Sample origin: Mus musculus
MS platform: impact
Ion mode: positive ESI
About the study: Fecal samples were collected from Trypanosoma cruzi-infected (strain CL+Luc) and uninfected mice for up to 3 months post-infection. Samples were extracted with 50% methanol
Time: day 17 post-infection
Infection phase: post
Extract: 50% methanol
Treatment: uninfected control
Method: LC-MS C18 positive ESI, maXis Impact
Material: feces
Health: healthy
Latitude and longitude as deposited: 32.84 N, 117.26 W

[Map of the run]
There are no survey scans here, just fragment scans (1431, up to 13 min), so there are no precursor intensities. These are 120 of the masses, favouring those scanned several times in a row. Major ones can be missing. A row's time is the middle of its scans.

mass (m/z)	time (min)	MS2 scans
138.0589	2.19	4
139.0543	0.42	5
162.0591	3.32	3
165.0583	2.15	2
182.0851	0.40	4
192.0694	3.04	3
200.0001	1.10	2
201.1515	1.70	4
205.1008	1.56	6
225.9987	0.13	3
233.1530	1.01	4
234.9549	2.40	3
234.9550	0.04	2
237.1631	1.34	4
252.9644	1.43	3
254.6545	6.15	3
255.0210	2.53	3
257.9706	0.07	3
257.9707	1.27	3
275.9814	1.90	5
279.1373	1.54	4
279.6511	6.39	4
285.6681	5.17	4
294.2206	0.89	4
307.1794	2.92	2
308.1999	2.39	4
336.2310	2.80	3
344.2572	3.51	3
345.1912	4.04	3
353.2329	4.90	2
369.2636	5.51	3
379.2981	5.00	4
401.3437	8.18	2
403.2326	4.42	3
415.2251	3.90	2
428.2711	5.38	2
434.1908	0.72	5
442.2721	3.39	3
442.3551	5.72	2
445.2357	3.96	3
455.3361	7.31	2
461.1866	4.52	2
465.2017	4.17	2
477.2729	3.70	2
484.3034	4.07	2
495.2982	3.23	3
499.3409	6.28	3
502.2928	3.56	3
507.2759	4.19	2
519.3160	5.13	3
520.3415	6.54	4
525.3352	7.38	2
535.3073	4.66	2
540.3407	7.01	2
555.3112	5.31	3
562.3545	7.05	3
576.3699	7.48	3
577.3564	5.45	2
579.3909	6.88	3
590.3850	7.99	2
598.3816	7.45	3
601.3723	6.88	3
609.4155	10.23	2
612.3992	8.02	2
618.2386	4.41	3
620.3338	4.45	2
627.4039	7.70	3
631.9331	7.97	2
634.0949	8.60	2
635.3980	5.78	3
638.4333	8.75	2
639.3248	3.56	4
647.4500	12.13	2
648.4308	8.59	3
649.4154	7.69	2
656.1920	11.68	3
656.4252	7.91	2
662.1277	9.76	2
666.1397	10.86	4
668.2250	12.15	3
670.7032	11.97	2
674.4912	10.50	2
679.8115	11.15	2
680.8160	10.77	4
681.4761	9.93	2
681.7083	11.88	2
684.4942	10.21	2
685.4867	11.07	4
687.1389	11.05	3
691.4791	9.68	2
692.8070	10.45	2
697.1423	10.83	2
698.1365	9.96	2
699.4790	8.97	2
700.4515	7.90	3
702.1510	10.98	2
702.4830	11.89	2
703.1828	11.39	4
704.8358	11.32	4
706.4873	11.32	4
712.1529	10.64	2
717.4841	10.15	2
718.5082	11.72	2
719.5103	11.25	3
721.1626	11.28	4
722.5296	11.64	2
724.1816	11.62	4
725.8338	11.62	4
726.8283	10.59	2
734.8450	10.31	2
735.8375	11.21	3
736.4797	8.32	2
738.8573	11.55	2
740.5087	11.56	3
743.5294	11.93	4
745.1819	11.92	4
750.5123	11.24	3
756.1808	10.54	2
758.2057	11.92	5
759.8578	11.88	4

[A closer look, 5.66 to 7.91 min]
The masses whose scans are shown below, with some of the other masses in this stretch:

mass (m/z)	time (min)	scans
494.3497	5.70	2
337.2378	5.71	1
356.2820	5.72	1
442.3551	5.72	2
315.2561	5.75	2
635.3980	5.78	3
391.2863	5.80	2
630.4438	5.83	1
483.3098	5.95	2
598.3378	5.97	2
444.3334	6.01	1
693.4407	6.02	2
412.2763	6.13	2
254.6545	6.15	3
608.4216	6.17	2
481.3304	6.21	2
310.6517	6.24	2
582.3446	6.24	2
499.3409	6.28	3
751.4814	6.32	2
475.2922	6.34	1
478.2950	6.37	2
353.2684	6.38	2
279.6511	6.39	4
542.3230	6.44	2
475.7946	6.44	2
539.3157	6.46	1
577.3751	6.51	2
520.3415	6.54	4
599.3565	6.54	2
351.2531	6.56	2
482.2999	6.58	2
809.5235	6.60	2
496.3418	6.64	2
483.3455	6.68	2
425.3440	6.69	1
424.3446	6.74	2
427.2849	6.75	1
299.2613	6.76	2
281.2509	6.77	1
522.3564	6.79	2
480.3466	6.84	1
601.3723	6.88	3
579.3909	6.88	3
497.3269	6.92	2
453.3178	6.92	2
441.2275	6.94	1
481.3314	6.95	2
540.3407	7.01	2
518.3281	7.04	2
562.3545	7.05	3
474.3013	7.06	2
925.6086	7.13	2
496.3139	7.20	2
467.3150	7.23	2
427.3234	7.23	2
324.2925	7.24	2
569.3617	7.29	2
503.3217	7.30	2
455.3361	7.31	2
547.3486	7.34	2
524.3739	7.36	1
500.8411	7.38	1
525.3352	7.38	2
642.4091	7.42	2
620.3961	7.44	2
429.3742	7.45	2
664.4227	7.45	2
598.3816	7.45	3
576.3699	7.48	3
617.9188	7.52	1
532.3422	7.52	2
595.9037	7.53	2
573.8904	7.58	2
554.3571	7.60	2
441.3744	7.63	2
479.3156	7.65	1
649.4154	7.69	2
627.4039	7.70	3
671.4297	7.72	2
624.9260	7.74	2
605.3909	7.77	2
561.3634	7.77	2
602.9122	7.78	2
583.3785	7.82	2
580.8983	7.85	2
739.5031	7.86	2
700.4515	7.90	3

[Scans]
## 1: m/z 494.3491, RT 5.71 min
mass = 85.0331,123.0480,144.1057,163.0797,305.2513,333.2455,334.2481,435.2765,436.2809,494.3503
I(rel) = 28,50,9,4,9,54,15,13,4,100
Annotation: Ion formula probably C28H48NO6+. A better scan would help confirm this.

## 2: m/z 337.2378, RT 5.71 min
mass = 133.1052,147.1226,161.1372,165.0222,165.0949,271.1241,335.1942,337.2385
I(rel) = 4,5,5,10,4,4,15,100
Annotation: Ion formula probably C20H33O4+. A better scan would help confirm this.

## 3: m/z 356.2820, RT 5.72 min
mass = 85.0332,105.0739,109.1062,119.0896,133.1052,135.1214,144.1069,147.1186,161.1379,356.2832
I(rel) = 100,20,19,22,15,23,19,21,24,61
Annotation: Ion formula C20H38NO4+; adduct and structure open. A better scan would help confirm this. Much of the strong signal is not assigned to this ion.

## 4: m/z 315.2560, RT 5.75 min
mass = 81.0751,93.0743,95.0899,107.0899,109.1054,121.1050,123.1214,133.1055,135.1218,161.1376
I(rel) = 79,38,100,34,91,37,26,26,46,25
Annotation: C18H35O4+; most likely C18H34O4 as [M+H]+. No structure assigned. Much of the strong signal is not assigned to this ion.

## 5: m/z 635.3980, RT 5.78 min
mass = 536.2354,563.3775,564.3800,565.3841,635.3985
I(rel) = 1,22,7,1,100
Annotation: Ion formula probably C30H60NaO12+. Another ion of the same compound would help confirm this. Confidence 0.67.
Fragment ions:
  635.3985 = C30H60NaO12+ precursor
  563.3775 = C27H56NaO10+

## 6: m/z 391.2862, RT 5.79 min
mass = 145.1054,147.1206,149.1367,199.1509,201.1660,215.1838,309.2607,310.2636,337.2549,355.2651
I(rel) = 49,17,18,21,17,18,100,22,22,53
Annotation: Ion formula C24H39O4+; adduct and structure open. A better scan would help confirm this.

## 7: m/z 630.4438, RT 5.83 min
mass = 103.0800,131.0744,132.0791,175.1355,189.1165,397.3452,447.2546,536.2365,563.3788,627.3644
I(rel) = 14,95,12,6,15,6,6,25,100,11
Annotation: Ion formula C30H64NO12+; adduct and structure open. A better scan would help confirm this.

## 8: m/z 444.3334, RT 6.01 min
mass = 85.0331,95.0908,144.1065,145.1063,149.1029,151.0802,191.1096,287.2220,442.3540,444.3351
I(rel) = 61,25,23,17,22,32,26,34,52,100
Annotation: Ion formula probably C24H46NO6+. Much of the strong signal is not assigned to this ion.

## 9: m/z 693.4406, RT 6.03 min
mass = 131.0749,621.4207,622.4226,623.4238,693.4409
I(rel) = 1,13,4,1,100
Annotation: Ion formula probably C33H66NaO13+. Another ion of the same compound would help confirm this. Confidence 0.65.
Fragment ions:
  693.4409 = C33H66NaO13+ precursor
  621.4207 = C30H62NaO11+

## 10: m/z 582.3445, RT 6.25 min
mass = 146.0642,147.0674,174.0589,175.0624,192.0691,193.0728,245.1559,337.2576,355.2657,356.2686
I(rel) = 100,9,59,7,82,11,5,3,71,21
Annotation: Ion formula probably C34H48NO7+. Another ion of the same compound would help confirm this. Much of the strong signal is not assigned to this ion.

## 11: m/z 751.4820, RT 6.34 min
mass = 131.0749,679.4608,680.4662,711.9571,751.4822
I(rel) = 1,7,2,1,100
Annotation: Ion formula probably C36H72NaO14+. Another ion of the same compound would help confirm this. Confidence 0.69.
Fragment ions:
  751.4822 = C36H72NaO14+ precursor
  679.4608 = C33H68NaO12+

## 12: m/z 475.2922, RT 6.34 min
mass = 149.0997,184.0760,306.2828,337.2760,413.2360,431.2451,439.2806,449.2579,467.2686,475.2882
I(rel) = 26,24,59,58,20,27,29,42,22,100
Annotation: Not annotated.

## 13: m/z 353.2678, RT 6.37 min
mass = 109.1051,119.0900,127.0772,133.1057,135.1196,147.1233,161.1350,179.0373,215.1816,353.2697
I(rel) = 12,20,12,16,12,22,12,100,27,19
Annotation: Ion formula C19H38NaO4+; adduct and structure open. Another ion of the same compound would help confirm this. Much of the strong signal is not assigned to this ion.

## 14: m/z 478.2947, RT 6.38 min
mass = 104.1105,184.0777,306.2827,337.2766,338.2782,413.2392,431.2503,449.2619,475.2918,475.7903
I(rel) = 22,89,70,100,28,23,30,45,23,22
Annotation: Ion formula C23H45NO7P+; adduct and structure open. A better scan would help confirm this.

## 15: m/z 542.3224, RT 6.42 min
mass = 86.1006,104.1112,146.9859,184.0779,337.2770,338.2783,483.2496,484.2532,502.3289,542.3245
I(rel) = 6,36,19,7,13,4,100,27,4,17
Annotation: A weak lead: LPC 18:2, C26H50NO7P, [M+Na]+. A better scan would help confirm this. Confidence 0.64.
Fragment ions:
  542.3245 = C26H50NNaO7P+ precursor
  483.2496 = C23H41NaO7P+
  337.2770 = C21H37O3+
  146.9859 = C4H4O4P+

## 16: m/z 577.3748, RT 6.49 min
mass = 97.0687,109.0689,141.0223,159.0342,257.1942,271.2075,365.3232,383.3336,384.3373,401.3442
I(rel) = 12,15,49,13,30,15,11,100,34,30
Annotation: C33H53O8+; most likely C33H52O8 as [M+H]+. No structure assigned. Confidence 0.87. Class: Steroids and steroid derivatives.
Fragment ions:
  401.3442 = C27H45O2+
  383.3336 = C27H43O+
  365.3232 = C27H41+
  271.2075 = C19H27O+

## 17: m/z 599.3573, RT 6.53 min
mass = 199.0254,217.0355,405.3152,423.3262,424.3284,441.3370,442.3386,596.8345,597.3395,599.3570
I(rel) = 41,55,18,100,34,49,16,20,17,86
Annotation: Comes out with scan 16, and the two masses fit one molecule, C33H52O8, as [M+H]+ there and [M+Na]+ here. So this ion is probably C33H52NaO8+.
Fragment ions:
  599.3570 = C33H52NaO8+ precursor
  423.3262 = C27H44NaO2+
  405.3152 = C27H42NaO+
  217.0355 = C8H9O7+
  199.0254 = C8H7O6+

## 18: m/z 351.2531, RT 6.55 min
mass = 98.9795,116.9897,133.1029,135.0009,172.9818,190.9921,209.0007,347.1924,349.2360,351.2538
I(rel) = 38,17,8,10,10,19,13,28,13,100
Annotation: Ion formula probably C19H36NaO4+. Another ion of the same compound would help confirm this. Much of the strong signal is not assigned to this ion.

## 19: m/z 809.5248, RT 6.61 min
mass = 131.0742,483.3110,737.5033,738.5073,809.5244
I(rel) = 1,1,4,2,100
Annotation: Ion formula probably C39H78NaO15+. Another ion of the same compound would help confirm this. Confidence 0.69.
Fragment ions:
  809.5244 = C39H78NaO15+ precursor
  737.5033 = C36H74NaO13+

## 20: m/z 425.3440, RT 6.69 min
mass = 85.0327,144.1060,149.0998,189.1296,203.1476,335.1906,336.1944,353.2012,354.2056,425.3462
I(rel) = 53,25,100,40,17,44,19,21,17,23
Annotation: Ion formula probably C29H45O2+. Much of the strong signal is not assigned to this ion.

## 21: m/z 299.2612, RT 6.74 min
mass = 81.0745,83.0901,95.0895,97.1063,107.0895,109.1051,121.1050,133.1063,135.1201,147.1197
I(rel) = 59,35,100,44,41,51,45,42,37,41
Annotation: Ion formula probably C18H35O3+. A better scan would help confirm this. Much of the strong signal is not assigned to this ion.

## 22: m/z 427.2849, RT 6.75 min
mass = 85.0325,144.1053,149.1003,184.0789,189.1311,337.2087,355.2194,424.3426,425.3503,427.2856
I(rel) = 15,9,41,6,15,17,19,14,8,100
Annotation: Ion formula probably C25H40NaO4+. Another ion of the same compound would help confirm this. Much of the strong signal is not assigned to this ion.

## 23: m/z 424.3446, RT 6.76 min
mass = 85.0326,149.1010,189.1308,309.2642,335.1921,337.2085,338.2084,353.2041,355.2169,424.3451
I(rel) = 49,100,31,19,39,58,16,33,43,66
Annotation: Ion formula probably C25H46NO4+. A better scan would help confirm this. Much of the strong signal is not assigned to this ion.

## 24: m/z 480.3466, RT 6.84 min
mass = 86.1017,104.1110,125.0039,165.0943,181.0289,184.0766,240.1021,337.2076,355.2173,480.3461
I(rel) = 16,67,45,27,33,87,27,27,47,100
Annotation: Ion formula C24H51NO6P+; adduct and structure open. A better scan would help confirm this.

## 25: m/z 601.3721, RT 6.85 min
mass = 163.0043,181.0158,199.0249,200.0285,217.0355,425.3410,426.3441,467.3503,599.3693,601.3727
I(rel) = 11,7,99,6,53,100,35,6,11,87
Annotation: Ion formula probably C33H54NaO8+. Another ion of the same compound would help confirm this. Confidence 0.76.
Fragment ions:
  467.3503 = C29H48NaO3+
  425.3410 = C27H46NaO2+
  217.0355 = C8H9O7+
  199.0249 = C8H7O6+

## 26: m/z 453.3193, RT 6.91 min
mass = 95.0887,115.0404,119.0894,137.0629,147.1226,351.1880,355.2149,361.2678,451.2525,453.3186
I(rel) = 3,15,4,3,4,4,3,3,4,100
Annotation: Ion formula C24H46NaO6+; adduct and structure open. A better scan would help confirm this.

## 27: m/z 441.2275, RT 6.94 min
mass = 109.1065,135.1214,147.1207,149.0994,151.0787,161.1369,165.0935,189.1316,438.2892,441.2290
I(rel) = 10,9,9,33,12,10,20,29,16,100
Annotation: Ion formula C24H34NaO6+; adduct and structure open. A better scan would help confirm this. Much of the strong signal is not assigned to this ion.

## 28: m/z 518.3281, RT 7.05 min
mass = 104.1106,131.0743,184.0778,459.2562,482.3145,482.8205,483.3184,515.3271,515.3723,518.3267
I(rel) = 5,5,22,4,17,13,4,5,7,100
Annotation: Ion formula probably C26H49NO7P+. A better scan would help confirm this.

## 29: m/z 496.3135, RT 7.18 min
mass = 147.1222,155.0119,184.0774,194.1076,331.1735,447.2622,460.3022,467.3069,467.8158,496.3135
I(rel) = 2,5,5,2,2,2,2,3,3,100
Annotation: Ion formula probably C24H48O8P+. What was isolated is the M+1 isotope of that ion.

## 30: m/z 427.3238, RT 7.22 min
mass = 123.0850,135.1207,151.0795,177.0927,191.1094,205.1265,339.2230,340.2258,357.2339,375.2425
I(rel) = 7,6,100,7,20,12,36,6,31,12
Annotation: Ion formula probably C28H43O3+. Much of the strong signal is not assigned to this ion.

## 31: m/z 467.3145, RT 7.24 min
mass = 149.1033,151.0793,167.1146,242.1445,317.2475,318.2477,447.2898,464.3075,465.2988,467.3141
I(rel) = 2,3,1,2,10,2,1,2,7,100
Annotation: Ion formula probably C28H44NaO4+. A better scan would help confirm this.

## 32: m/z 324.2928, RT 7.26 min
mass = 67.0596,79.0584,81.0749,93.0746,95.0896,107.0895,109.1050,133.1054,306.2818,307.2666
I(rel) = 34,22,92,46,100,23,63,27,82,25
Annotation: Ion formula probably C20H38NO2+. A better scan would help confirm this. Much of the strong signal is not assigned to this ion.

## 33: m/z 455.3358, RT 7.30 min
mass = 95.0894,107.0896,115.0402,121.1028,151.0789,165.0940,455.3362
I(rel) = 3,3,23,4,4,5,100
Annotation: Ion formula probably C24H48NaO6+. Confidence 0.54.
Fragment ions:
  455.3362 = C24H48NaO6+ precursor
  121.1028 = C9H13+
  115.0402 = C5H7O3+

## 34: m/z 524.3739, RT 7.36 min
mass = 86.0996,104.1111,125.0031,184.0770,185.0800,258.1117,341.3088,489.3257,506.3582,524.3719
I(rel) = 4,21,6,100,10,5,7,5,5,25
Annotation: Ion formula C26H55NO7P+; adduct and structure open. Confidence 0.98. Class: Glycerophospholipids. A better scan would help confirm this.
Fragment ions:
  524.3719 = C26H55NO7P+ precursor
  341.3088 = C21H41O3+
  258.1117 = C8H21NO6P+
  184.0770 = C12H10NO+

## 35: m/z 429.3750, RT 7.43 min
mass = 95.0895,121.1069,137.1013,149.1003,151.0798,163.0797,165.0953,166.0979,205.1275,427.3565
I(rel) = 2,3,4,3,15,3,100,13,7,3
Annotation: Ion formula probably C29H49O2+. A better scan would help confirm this. Much of the strong signal is not assigned to this ion.

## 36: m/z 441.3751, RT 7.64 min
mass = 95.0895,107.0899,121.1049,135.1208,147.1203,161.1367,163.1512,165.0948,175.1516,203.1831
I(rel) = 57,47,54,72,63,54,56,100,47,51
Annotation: Ion formula C30H49O2+; adduct and structure open. A better scan would help confirm this. Much of the strong signal is not assigned to this ion.

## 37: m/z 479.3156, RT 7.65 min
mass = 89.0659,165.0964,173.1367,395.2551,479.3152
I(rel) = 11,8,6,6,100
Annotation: Ion formula probably C29H44NaO4+. A better scan would help confirm this.

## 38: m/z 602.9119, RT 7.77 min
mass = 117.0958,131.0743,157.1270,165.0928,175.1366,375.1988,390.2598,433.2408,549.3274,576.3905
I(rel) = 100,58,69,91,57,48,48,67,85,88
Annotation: Not annotated.

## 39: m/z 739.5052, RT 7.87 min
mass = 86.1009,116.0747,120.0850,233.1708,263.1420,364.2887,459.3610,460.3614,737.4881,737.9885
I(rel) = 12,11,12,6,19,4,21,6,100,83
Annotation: Ion formula C42H67N4O7+; adduct and structure open. A better scan would help confirm this.

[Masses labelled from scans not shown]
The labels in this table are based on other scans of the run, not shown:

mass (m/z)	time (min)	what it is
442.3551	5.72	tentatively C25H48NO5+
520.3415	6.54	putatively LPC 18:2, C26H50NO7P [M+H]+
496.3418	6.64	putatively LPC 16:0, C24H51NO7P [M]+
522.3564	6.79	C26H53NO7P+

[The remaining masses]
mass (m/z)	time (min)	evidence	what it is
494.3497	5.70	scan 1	tentatively C28H48NO6+
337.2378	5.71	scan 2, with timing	tentatively C20H33O4+, though it may just be [M+Na]+ of the molecule that gives 315.2561 (C18H34O4)
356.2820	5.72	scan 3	probably C20H38NO4+ (the spectrum may be mixed)
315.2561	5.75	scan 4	probably C18H34O4 [M+H]+ (the spectrum may be mixed)
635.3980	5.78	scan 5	tentatively C30H60NaO12+
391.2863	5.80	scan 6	probably C24H39O4+
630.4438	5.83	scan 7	probably C30H64NO12+
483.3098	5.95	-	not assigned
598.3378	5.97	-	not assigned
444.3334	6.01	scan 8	tentatively C24H46NO6+ (the spectrum may be mixed)
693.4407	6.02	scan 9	tentatively C33H66NaO13+
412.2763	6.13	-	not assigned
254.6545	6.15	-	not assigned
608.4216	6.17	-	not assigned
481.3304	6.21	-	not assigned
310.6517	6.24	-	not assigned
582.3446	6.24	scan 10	tentatively C34H48NO7+ (the spectrum may be mixed)
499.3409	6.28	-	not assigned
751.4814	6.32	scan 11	tentatively C36H72NaO14+
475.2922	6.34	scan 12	not assigned
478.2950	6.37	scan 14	probably C23H45NO7P+
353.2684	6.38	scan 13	probably C19H38NaO4+ (the spectrum may be mixed)
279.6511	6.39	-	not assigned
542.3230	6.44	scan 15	tentatively LPC 18:2, C26H50NO7P [M+Na]+
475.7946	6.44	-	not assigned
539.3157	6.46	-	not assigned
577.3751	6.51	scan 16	probably C33H52O8 [M+H]+
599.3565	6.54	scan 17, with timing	probably [M+Na]+ of the molecule that gives 577.3751 (C33H52O8)
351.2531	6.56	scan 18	tentatively C19H36NaO4+ (the spectrum may be mixed)
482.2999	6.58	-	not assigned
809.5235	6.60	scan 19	tentatively C39H78NaO15+
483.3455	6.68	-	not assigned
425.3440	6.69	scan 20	tentatively C29H45O2+ (the spectrum may be mixed)
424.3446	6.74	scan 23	tentatively C25H46NO4+ (the spectrum may be mixed)
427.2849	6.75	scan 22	tentatively C25H40NaO4+ (the spectrum may be mixed)
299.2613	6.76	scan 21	tentatively C18H35O3+ (the spectrum may be mixed)
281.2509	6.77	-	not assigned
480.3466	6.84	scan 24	probably C24H51NO6P+
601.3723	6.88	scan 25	tentatively C33H54NaO8+
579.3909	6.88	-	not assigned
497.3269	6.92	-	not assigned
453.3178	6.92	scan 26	probably C24H46NaO6+
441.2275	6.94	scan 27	probably C24H34NaO6+ (the spectrum may be mixed)
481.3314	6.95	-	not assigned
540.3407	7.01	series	likely a PEG-type polymer or detergent, in a series 44.026 Da apart in neutral mass
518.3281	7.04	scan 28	tentatively C26H49NO7P+, in a PEG-type series, so probably a contaminant
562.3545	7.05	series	likely a PEG-type polymer or detergent, in a series 44.026 Da apart in neutral mass
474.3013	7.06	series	likely a PEG-type polymer or detergent, in a series 44.026 Da apart in neutral mass
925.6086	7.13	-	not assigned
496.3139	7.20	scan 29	perhaps an isotope peak of C24H48O8P+, in a PEG-type series, so probably a contaminant
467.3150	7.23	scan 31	tentatively C28H44NaO4+
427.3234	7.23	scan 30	tentatively C28H43O3+ (the spectrum may be mixed)
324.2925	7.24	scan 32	tentatively C20H38NO2+ (the spectrum may be mixed)
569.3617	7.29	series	likely a PEG-type polymer or detergent, in a series 44.026 Da apart in neutral mass
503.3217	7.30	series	likely a PEG-type polymer or detergent, in a series 44.026 Da apart in neutral mass
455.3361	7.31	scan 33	tentatively C24H48NaO6+
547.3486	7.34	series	likely a PEG-type polymer or detergent, in a series 44.026 Da apart in neutral mass
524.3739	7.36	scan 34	probably C26H55NO7P+
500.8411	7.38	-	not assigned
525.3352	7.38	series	likely a PEG-type polymer or detergent, in a series 44.026 Da apart in neutral mass
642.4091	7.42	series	likely a PEG-type polymer or detergent, in a series 44.026 Da apart in neutral mass
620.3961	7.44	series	likely a PEG-type polymer or detergent, in a series 44.026 Da apart in neutral mass
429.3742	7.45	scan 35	tentatively C29H49O2+ (the spectrum may be mixed)
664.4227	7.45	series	likely a PEG-type polymer or detergent, in a series 44.026 Da apart in neutral mass
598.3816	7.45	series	likely a PEG-type polymer or detergent, in a series 44.026 Da apart in neutral mass
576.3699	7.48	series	likely a PEG-type polymer or detergent, in a series 44.026 Da apart in neutral mass
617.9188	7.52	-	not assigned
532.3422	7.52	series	likely a PEG-type polymer or detergent, in a series 44.026 Da apart in neutral mass
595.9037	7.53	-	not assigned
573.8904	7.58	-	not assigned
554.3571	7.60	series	likely a PEG-type polymer or detergent, in a series 44.026 Da apart in neutral mass
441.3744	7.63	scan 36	probably C30H49O2+ (the spectrum may be mixed)
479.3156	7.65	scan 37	tentatively C29H44NaO4+
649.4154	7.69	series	likely a PEG-type polymer or detergent, in a series 44.026 Da apart in neutral mass
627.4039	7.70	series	likely a PEG-type polymer or detergent, in a series 44.026 Da apart in neutral mass
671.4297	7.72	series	likely a PEG-type polymer or detergent, in a series 44.026 Da apart in neutral mass
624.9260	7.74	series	likely a PEG-type polymer or detergent, in a series 44.026 Da apart in neutral mass
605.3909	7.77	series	likely a PEG-type polymer or detergent, in a series 44.026 Da apart in neutral mass
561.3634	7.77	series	likely a PEG-type polymer or detergent, in a series 44.026 Da apart in neutral mass
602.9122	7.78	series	likely a PEG-type polymer or detergent, in a series 44.026 Da apart in neutral mass
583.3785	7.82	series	likely a PEG-type polymer or detergent, in a series 44.026 Da apart in neutral mass
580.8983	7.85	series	likely a PEG-type polymer or detergent, in a series 44.026 Da apart in neutral mass
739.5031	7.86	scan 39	probably C42H67N4O7+
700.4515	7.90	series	likely a PEG-type polymer or detergent, in a series 44.026 Da apart in neutral mass

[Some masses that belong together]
- At 6.51 min, 2 masses probably come from one molecule, C33H52O8: 577.3751 [M+H]+ and 599.3565 [M+Na]+.